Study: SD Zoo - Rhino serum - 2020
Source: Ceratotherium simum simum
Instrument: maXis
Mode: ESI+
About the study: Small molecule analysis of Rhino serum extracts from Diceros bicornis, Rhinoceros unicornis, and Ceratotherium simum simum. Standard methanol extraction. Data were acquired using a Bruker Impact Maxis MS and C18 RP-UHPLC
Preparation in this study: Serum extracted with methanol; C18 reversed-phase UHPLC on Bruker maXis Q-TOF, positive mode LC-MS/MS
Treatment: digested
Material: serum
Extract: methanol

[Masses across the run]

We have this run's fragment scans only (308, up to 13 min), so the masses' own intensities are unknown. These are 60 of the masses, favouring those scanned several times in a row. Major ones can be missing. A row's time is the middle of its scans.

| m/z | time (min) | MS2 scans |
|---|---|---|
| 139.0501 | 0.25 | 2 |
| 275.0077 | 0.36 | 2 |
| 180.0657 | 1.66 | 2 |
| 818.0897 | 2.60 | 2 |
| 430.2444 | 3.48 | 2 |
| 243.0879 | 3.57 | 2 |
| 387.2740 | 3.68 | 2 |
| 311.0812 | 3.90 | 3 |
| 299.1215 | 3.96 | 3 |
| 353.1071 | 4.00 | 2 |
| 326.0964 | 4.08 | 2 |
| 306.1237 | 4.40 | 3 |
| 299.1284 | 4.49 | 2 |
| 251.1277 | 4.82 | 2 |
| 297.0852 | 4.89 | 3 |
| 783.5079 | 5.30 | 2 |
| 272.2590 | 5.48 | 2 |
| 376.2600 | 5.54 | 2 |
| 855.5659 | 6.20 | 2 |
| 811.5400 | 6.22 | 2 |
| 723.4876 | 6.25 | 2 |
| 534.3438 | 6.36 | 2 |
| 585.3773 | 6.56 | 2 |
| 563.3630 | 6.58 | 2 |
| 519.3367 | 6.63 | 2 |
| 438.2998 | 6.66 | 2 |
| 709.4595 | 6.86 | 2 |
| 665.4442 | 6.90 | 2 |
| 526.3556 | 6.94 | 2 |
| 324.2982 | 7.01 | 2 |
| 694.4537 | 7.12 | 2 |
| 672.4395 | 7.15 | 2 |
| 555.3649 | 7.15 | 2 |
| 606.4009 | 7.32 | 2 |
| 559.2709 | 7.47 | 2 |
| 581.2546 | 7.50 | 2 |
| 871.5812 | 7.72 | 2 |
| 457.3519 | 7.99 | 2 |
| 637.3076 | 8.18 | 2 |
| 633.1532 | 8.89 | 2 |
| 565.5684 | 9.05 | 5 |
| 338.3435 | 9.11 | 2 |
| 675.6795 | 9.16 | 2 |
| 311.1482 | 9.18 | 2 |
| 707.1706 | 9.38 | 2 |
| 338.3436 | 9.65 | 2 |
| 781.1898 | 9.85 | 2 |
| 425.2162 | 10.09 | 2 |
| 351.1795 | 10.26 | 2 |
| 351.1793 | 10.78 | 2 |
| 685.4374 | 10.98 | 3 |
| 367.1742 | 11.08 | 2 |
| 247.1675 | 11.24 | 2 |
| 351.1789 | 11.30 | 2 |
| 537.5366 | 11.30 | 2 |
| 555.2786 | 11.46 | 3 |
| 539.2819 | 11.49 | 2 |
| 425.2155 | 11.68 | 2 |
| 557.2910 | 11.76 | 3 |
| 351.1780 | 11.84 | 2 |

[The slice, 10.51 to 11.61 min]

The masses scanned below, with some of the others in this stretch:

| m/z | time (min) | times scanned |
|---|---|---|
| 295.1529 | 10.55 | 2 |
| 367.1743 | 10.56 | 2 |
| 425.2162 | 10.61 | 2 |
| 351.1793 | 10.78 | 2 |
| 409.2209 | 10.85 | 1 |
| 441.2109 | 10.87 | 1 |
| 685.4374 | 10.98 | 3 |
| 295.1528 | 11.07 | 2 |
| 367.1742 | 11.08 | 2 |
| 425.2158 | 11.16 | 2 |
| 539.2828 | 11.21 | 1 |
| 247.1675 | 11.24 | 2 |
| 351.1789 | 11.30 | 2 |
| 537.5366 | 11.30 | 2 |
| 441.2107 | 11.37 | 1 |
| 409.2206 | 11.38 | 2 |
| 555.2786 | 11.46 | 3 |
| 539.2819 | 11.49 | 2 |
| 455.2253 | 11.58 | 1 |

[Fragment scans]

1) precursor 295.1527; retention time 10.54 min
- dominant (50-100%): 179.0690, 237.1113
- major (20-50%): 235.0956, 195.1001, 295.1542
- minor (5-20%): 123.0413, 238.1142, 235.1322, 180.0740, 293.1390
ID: Tentative composition C14H24NaO5+.
Peaks: m/z 123.0413 C5H8NaO2+ (C9H16O3 lost); m/z 179.0690 C8H12NaO3+ (C6H12O2 lost); m/z 235.0956 C11H16NaO4+ (C3H8O lost); m/z 295.1542 precursor
Candidates for C14H24O5 [M+Na]+, with the chance of each: 0.16 1,2-bis[(4S)-2,2-dimethyl-1,3-dioxolan-4-yl]but-3-en-2-ol, C=CC(O)(CC1COC(C)(C)O1)C1COC(C)(C)O1; 0.84 not listed

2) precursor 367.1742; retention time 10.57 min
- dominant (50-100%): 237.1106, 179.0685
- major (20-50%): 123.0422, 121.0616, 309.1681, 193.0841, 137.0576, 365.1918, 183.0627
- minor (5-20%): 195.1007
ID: Ion C17H28NaO7+, likely [M+Na]+ of C17H28O7; structure open. This scan alone may not settle the call.
Peaks: m/z 121.0616 C6H10NaO+; m/z 123.0422 C5H8NaO2+; m/z 137.0576 C6H10NaO2+; m/z 183.0627 C7H12NaO4+ (C10H16O3 lost)

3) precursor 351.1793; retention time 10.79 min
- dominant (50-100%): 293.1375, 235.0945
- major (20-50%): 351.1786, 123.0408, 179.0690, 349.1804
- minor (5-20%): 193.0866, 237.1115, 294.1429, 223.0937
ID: Ion C17H28NaO6+, likely [M+Na]+ of C17H28O6; structure open.
Peaks: m/z 123.0408 C5H8NaO2+; m/z 193.0866 C11H13O3+; m/z 223.0937 C10H16NaO4+ (C7H12O2 lost); m/z 235.0945 C11H16NaO4+ (C6H12O2 lost); m/z 351.1786 precursor

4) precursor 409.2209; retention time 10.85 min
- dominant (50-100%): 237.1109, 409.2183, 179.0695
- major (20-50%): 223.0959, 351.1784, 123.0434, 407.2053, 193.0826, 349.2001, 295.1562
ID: Tentative composition C20H34NaO7+. This scan alone may not settle the call.
Peaks: m/z 193.0826 C9H14NaO3+; m/z 295.1562 C16H23O5+; m/z 409.2183 precursor

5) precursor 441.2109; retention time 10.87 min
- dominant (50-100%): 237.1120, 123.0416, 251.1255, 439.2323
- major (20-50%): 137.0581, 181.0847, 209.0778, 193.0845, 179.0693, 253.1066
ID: Ion C20H34NaO9+, likely [M+Na]+ of C20H34O9; structure open. This scan alone may not settle the call.
Peaks: m/z 123.0416 C5H8NaO2+; m/z 209.0778 C9H14NaO4+

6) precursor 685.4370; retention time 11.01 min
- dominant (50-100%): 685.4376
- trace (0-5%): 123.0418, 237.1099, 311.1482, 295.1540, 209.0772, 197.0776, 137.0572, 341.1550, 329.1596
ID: The ion is C42H63NaO4P+. This ion alone may not settle the call.

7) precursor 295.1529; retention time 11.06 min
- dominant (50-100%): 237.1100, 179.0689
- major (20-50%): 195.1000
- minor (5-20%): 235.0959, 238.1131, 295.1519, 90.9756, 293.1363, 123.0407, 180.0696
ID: Tentative composition C14H24NaO5+.
Peaks: m/z 123.0407 C5H8NaO2+ (C9H16O3 lost); m/z 179.0689 C8H12NaO3+ (C6H12O2 lost); m/z 235.0959 C11H16NaO4+ (C3H8O lost); m/z 295.1519 precursor
Candidates for C14H24O5 [M+Na]+, with the chance of each: 0.16 1,2-bis[(4S)-2,2-dimethyl-1,3-dioxolan-4-yl]but-3-en-2-ol, C=CC(O)(CC1COC(C)(C)O1)C1COC(C)(C)O1; 0.84 not listed

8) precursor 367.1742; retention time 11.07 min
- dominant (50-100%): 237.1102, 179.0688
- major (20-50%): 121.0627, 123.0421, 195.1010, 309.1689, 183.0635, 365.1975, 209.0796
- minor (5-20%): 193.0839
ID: Ion C17H28NaO7+, likely [M+Na]+ of C17H28O7; structure open. This scan alone may not settle the call.
Peaks: m/z 121.0627 C6H10NaO+; m/z 123.0421 C5H8NaO2+; m/z 193.0839 C9H14NaO3+ (C8H14O4 lost)

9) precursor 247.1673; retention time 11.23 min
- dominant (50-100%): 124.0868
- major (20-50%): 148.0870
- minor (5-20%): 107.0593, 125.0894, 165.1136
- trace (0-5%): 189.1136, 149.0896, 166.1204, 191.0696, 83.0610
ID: Tentative composition C12H19N6+.
Peaks: m/z 107.0593 C6H7N2+ (C6H12N4 lost); m/z 124.0868 C6H10N3+ (C6H9N3 lost); m/z 148.0870 C8H10N3+ (C4H9N3 lost); m/z 165.1136 C8H13N4+ (C4H6N2 lost); m/z 189.1136 C10H13N4+ (C2H6N2 lost)

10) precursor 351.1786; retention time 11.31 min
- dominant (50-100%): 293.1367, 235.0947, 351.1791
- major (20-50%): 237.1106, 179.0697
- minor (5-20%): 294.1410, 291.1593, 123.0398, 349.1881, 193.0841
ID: Ion C17H28NaO6+, likely [M+Na]+ of C17H28O6; structure open.
Peaks: m/z 235.0947 C11H16NaO4+ (C6H12O2 lost); m/z 351.1791 precursor

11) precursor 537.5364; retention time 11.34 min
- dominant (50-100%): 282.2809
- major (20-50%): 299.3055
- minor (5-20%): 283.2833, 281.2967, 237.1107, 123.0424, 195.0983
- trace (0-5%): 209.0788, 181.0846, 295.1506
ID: Ion C34H69N2O2+, likely [M+H]+ of C34H68N2O2; structure open. This scan alone may not settle the call.
Peaks: m/z 281.2967 C18H37N2+; m/z 282.2809 C18H36NO+; m/z 299.3055 C18H39N2O+
Candidates for C34H68N2O2 [M+H]+, with the chance of each: 0.44 N-[2-(hexadecanoylamino)ethyl]hexadecanamide, CCCCCCCCCCCCCCCC(=O)NCCNC(=O)CCCCCCCCCCCCCCC; 0.56 not listed

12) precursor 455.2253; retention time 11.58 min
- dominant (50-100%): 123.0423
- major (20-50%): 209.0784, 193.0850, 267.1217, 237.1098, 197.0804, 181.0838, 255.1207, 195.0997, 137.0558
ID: Ion C21H36NaO9+, likely [M+Na]+ of C21H36O9; structure open.
Peaks: m/z 123.0423 C5H8NaO2+; m/z 137.0558 C6H10NaO2+; m/z 181.0838 C8H14NaO3+; m/z 209.0784 C9H14NaO4+

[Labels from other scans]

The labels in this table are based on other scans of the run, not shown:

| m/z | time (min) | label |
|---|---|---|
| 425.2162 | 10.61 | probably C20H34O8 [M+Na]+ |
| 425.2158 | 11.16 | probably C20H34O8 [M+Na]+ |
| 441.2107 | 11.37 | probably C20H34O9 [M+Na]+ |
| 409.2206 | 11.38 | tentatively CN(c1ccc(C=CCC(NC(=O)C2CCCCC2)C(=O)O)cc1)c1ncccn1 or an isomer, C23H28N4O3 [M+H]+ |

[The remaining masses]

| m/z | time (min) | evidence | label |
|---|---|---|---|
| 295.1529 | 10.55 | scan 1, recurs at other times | tentatively C14H24NaO5+ (perhaps background, or a peak's tail) |
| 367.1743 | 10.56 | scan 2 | probably C17H28O7 [M+Na]+ |
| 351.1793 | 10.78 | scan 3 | probably C17H28O6 [M+Na]+ |
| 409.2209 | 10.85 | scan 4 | tentatively C20H34NaO7+ |
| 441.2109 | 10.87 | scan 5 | probably C20H34O9 [M+Na]+ |
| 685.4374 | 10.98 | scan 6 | probably C42H63NaO4P+ |
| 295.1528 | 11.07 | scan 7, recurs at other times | tentatively C14H24NaO5+ (perhaps background, or a peak's tail) |
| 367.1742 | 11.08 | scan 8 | probably C17H28O7 [M+Na]+ |
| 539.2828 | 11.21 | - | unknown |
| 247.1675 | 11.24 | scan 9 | tentatively C12H19N6+ |
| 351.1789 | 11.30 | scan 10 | probably C17H28O6 [M+Na]+ |
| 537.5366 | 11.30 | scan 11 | probably C34H68N2O2 [M+H]+ |
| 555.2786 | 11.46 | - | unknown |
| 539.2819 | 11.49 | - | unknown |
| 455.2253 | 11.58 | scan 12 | probably C21H36O9 [M+Na]+ |